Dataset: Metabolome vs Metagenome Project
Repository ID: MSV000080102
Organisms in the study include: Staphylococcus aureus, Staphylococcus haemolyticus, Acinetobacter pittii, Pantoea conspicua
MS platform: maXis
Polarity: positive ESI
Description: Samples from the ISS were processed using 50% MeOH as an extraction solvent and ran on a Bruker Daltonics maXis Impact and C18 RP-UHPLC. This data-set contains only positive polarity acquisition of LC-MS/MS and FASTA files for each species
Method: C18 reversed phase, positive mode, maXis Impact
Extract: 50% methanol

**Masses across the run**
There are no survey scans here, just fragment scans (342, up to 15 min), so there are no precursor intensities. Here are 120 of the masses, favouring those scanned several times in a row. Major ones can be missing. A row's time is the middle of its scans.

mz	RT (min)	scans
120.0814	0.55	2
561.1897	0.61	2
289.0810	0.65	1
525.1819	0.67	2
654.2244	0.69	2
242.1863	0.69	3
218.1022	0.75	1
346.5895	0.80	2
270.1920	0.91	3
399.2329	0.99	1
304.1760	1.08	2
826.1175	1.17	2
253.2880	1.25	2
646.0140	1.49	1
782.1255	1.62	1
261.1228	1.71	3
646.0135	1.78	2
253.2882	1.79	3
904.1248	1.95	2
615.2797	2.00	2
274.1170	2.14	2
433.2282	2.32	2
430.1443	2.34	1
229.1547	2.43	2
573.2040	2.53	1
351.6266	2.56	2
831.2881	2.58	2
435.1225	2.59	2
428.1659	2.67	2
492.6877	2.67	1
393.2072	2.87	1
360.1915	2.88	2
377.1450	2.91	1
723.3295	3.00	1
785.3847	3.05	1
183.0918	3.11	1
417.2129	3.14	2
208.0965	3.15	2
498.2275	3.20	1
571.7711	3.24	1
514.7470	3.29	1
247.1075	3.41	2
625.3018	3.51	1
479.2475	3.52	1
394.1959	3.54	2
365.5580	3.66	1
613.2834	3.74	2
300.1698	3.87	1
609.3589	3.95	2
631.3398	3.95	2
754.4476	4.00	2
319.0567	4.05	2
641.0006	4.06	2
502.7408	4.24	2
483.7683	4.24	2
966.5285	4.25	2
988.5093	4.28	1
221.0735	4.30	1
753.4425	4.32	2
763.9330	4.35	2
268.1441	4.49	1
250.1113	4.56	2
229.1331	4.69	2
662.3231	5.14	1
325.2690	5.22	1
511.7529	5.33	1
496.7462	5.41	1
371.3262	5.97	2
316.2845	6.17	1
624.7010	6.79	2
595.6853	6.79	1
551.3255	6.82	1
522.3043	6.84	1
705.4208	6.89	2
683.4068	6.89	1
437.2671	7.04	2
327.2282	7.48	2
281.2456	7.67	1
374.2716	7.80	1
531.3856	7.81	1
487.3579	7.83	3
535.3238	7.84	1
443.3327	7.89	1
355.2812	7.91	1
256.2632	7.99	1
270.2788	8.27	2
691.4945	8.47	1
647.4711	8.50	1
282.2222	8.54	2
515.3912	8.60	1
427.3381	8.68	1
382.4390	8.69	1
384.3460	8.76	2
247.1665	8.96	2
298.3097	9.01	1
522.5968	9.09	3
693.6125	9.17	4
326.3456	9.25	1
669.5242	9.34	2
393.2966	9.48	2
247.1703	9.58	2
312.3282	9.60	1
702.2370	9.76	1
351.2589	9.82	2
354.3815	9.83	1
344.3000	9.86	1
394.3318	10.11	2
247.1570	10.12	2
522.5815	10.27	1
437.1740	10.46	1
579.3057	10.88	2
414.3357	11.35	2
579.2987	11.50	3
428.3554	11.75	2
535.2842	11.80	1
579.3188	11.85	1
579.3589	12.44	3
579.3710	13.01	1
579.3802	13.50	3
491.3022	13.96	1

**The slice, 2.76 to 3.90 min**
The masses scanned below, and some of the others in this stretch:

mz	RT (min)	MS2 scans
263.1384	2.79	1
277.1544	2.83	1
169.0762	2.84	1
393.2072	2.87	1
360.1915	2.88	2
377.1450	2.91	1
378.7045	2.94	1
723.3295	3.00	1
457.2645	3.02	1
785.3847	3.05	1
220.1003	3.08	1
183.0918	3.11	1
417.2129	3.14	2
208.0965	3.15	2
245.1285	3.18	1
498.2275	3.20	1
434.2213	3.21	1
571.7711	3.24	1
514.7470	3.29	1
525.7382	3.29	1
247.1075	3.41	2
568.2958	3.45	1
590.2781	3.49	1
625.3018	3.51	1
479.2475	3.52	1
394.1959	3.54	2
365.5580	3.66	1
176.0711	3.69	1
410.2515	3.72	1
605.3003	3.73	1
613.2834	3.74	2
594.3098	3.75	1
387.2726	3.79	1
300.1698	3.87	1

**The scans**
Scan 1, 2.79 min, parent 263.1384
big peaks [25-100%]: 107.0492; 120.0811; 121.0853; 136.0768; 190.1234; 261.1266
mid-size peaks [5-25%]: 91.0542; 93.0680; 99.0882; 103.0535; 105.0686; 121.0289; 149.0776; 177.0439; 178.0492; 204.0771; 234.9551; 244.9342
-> Tentative composition C14H19N2O3+.

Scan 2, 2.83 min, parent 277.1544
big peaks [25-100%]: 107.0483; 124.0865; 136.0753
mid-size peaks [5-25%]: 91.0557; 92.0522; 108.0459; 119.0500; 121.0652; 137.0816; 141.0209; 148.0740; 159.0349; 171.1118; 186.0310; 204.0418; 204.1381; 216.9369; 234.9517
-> Fragment formulas: 204.1381 C13H18NO+, 171.1118 C8H15N2O2+, 136.0753 C8H10NO+, 121.0652 C8H9O+, 119.0500 C8H7O+, 107.0483 C7H7O+. [M+H]+ of C15H20N2O3; a weak lead is Cyclo(Tyr-Leu), CC(C)CC1NC(=O)C(Cc2ccc(O)cc2)NC1=O or something close to it.

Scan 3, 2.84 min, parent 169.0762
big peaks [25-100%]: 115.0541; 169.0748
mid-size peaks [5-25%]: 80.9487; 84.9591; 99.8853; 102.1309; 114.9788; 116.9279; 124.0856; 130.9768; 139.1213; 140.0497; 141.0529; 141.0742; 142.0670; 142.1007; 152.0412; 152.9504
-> Ion C11H9N2+, likely [M+H]+ of C11H8N2; structure open.

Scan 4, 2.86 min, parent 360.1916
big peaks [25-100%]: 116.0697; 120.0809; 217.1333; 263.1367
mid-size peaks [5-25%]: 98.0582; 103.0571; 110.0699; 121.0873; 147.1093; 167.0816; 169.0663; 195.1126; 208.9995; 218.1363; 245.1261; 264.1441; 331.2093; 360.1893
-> Peaks explained: 217.1333 C13H17N2O+, 195.1126 C10H15N2O2+, 167.0816 C8H11N2O2+, 120.0809 C8H10N+, 116.0697 C5H10NO2+. Tentative composition C19H26N3O4+. (p = 0.59).
Ranked candidates for C19H25N3O4 [M+H]+: Phe-Pro-Pro, NC(Cc1ccccc1)C(=O)N1CCCC1C(=O)N1CCCC1C(=O)O, p=0.28; Pro-Phe-Pro, O=C(NC(Cc1ccccc1)C(=O)N1CCCC1C(=O)O)C1CCCN1, p=0.14; Pro-Pro-Phe, O=C(O)C(Cc1ccccc1)NC(=O)C1CCCN1C(=O)C1CCCN1, p=0.06; not listed, p=0.52

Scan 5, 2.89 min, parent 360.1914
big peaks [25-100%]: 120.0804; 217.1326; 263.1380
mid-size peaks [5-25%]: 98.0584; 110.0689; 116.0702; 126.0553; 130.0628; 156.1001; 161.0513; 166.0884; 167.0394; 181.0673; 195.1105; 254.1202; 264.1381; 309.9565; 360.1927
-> Assigned product ions: 264.1381 C18H18NO+, 263.1380 C14H19N2O3+, 217.1326 C13H17N2O+, 126.0553 C6H8NO2+, 120.0804 C8H10N+, 116.0702 C5H10NO2+. [M+H]+ of C19H25N3O4; a weak lead is Pro-Pro-Phe, O=C(O)C(Cc1ccccc1)NC(=O)C1CCCN1C(=O)C1CCCN1 or something close to it. (p = 0.51) Likely class: Polypeptides.

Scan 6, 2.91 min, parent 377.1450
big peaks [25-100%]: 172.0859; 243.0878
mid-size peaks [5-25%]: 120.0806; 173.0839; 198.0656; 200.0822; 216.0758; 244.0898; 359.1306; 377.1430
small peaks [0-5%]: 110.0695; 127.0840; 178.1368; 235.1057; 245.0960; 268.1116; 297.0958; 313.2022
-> Fragment formulas: 243.0878 C12H11N4O2+, 216.0758 C11H10N3O2+, 172.0859 C10H10N3+, 120.0806 C8H10N+. [M+H]+ of C17H20N4O6, probably Riboflavin, Cc1cc2nc3c(=O)[nH]c(=O)nc-3n(CC(O)C(O)C(O)CO)c2cc1C. (p = 0.90). Likely class: Pteridines and derivatives.
Ranked candidates for C17H20N4O6 [M+H]+: Riboflavin, Cc1cc2nc3c(=O)[nH]c(=O)nc-3n(CC(O)C(O)C(O)CO)c2cc1C, p=0.90; not listed, p=0.10

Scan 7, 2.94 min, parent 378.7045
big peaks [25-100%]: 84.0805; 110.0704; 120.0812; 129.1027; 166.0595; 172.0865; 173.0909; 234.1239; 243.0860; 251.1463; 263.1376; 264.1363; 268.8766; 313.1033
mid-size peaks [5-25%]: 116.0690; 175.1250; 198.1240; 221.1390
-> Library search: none. Formula: undetermined. By mass alone: 129.1027 C6H13N2O+, 120.0812 C8H10N+, 110.0704 C5H8N3+, 84.0805 C5H10N+.

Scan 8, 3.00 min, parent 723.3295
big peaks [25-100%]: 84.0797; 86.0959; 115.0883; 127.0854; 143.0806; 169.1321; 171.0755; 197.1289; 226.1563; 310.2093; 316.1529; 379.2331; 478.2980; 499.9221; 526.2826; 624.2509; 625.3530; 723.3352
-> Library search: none. Formula: undetermined. Losses from the precursor: H3PO4 to 625.3530. By mass alone: 171.0755 C7H11N2O3+, 143.0806 C6H11N2O2+, 86.0959 C5H12N+, 84.0797 C5H10N+.

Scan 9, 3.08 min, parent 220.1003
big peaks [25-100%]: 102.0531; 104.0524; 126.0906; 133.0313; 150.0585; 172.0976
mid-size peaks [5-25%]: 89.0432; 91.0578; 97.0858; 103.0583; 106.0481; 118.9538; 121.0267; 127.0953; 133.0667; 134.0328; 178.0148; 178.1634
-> [M+H]+ of C9H17NO3S, probably Met-C4:0, CCCC(=O)NC(CCSC)C(=O)O. (p = 0.79). Likely class: Carboxylic acids and derivatives.
Ranked candidates for C9H17NO3S [M+H]+: Met-C4:0, CCCC(=O)NC(CCSC)C(=O)O, p=0.79; not listed, p=0.21

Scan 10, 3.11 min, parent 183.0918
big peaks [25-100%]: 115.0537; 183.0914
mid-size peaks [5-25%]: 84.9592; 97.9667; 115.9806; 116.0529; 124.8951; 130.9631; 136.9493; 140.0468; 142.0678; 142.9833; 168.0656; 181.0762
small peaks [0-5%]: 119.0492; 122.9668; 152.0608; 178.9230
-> Composition C12H11N2+; not identified further.

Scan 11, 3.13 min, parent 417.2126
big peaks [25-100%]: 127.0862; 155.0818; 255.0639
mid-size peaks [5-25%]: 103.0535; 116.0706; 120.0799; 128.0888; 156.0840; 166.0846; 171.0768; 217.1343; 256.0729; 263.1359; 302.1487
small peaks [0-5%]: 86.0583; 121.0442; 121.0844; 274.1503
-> Ion C21H29N4O5+, likely [M+H]+ of C21H28N4O5; structure open. (p = 0.93). Likely class: Polypeptides.
Ranked candidates for C21H28N4O5 [M+H]+: NC(Cc1ccccc1)C(=O)N1CCCC1C(=O)NCC(=O)N1CCCC1C(=O)O, p=0.34; NCC(=O)N1CCCC1C(=O)NC(Cc1ccccc1)C(=O)N1CCCC1C(=O)O (in silico), p=0.12; not listed, p=0.54

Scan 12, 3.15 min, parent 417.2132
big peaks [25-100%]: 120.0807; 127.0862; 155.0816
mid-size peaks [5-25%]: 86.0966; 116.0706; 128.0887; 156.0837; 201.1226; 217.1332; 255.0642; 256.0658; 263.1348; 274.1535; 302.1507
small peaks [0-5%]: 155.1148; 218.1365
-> Ion C21H29N4O5+, likely [M+H]+ of C21H28N4O5; structure open. (p = 0.94). Likely class: Polypeptides.
Ranked candidates for C21H28N4O5 [M+H]+: NC(Cc1ccccc1)C(=O)N1CCCC1C(=O)NCC(=O)N1CCCC1C(=O)O, p=0.34; NCC(=O)N1CCCC1C(=O)NC(Cc1ccccc1)C(=O)N1CCCC1C(=O)O (in silico), p=0.12; not listed, p=0.54

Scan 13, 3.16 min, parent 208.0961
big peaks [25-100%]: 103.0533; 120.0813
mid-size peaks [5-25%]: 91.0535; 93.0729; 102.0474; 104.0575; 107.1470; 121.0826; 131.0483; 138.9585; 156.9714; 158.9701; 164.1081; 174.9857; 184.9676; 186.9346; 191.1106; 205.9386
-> Peaks explained: 131.0483 C9H7O+, 120.0813 C8H10N+, 103.0533 C8H7+, 91.0535 C7H7+. Ion C11H14NO3+, likely [M+H]+ of C11H13NO3; structure open. (p = 0.90). Likely class: Carboxylic acids and derivatives.
Ranked candidates for C11H13NO3 [M+H]+: N-acetylphenylalanine, CC(=O)NC(Cc1ccccc1)C(=O)O, p=0.26; not listed, p=0.74

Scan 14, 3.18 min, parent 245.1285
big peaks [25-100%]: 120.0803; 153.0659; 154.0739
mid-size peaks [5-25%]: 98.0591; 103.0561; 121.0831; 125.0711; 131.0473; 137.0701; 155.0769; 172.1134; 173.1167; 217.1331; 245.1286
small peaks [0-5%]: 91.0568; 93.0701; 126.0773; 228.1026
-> Composition C14H17N2O2+; not identified further. (p = 1.00) Likely class: Carboxylic acids and derivatives.

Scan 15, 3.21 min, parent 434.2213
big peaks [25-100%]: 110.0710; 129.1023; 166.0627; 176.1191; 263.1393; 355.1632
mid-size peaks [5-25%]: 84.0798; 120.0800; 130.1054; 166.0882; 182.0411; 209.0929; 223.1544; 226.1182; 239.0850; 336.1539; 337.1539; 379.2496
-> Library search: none. Formula: undetermined. By mass alone: 129.1023 C6H13N2O+, 120.0800 C8H10N+, 84.0798 C5H10N+.

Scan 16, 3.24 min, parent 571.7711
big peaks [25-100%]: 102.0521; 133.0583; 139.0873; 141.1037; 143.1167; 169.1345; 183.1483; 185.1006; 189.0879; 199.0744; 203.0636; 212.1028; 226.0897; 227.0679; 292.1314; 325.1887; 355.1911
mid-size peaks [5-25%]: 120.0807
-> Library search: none. Formula: undetermined. By mass alone: 139.0873 C7H11N2O+, 120.0807 C8H10N+.

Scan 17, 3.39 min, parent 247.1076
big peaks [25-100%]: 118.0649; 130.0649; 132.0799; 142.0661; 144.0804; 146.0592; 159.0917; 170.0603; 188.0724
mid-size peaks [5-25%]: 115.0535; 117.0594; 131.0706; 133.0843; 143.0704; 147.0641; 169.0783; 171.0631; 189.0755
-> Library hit: N-Acetyltryptophan; C13H14N2O3; [M+H]+; CC(=O)NC(Cc1c[nH]c2ccccc12)C(=O)O. Class: Organic acids and derivatives / Carboxylic acids and derivatives.

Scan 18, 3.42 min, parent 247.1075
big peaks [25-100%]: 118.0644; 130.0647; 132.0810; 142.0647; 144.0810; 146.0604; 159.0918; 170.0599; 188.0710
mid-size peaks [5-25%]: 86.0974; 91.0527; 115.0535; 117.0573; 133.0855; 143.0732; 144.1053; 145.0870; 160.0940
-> Characteristic ions: 159.0918 tryptophan immonium, 130.0647 indolylmethyl (quinolinium). Level 3: C13H14N2O3 | [M+H]+ | N-Acetyltryptophan or isomer | CC(=O)NC(Cc1c[nH]c2ccccc12)C(=O)O. Class: Carboxylic acids and derivatives.

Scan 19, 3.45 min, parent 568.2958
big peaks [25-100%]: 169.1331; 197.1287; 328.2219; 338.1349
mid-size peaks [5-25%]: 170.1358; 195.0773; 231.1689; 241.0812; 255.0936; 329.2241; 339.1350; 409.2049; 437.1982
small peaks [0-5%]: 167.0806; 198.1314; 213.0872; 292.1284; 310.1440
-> Assigned product ions: 328.2219 C16H30N3O4+, 169.1331 C9H17N2O+. Ion C26H42N5O9+, likely [M+H]+ of C26H41N5O9; structure open. (p = 0.95). Likely class: Polypeptides.
Ranked candidates for C26H41N5O9 [M+H]+: CC(C)CC(NC(=O)C(NC(=O)C1CCCN1C(=O)C(CCC(=O)O)NC(=O)C1CCC(=O)N1)C(C)C)C(=O)O (in silico), p=0.08; CCC(C)C(NC(=O)C(NC(=O)C1CCCN1C(=O)C(CCC(=O)O)NC(=O)C1CCC(=O)N1)C(C)C)C(=O)O (in silico), p=0.03; not listed, p=0.89

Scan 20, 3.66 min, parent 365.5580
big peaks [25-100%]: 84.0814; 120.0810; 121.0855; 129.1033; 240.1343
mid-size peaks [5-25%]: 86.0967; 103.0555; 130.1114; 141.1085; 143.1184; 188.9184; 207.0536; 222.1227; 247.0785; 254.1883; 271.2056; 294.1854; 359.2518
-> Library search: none. Formula: undetermined. By mass alone: 143.1184 C7H15N2O+, 120.0810 C8H10N+, 86.0967 C5H12N+, 84.0814 C5H10N+.

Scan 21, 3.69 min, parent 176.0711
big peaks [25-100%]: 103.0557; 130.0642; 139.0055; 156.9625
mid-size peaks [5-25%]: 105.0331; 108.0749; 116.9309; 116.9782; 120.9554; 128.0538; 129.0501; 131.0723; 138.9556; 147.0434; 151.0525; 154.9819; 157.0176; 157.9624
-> Ion C10H10NO2+, likely [M+H]+ of C10H9NO2; structure open.

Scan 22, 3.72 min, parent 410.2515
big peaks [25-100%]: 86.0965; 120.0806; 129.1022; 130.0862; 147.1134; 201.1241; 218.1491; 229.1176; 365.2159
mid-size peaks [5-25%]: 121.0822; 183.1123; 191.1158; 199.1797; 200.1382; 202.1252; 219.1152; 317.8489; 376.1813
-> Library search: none. Formula: undetermined. By mass alone: 120.0806 C8H10N+, 86.0965 C5H12N+.

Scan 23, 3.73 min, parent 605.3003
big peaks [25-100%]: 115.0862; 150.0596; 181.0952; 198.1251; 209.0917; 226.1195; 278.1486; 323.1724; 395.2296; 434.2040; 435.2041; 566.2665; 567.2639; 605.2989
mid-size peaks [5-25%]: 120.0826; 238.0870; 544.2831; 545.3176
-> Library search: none. Formula: undetermined. By mass alone: 115.0862 C5H11N2O+.

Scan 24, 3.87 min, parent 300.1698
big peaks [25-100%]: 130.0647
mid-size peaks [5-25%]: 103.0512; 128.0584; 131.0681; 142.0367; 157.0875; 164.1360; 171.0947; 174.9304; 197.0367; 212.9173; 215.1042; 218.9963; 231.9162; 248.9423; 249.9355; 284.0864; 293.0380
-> Tentative composition C17H22N3O2+. (p = 0.59)

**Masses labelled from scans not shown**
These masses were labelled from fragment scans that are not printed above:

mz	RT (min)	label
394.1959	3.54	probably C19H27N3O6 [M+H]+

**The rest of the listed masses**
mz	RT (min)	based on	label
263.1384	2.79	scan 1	tentatively C14H19N2O3+
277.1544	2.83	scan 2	tentatively Cyclo(Tyr-Leu) or an isomer, C15H20N2O3 [M+H]+
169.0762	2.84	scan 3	probably C11H8N2 [M+H]+
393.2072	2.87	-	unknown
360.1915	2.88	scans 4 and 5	tentatively Pro-Pro-Phe or an isomer, C19H25N3O4 [M+H]+
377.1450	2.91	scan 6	likely Riboflavin, C17H20N4O6 [M+H]+
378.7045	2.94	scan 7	unknown
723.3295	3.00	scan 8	unknown
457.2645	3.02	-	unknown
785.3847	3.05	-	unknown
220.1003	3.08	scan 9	likely Met-C4:0, C9H17NO3S [M+H]+
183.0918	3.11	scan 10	probably C12H11N2+
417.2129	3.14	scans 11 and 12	probably C21H28N4O5 [M+H]+
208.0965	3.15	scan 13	probably C11H13NO3 [M+H]+
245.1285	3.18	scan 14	C14H17N2O2+
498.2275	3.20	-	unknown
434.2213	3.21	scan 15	unknown
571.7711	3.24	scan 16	unknown
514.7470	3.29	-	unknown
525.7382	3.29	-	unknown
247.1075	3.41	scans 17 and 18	putatively N-Acetyltryptophan, C13H14N2O3 [M+H]+
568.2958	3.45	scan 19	probably C26H41N5O9 [M+H]+
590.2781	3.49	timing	probably [M+Na]+ of the molecule that gives 568.2958 (C26H41N5O9)
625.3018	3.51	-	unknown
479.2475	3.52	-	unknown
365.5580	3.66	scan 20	unknown
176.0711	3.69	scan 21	probably C10H9NO2 [M+H]+
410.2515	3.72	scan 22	unknown
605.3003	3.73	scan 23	unknown
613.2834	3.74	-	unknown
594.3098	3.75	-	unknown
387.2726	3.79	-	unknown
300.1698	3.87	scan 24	tentatively C17H22N3O2+

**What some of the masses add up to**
- At 3.45 min, 2 masses probably come from one molecule, C26H41N5O9: 568.2958 [M+H]+ and 590.2781 [M+Na]+.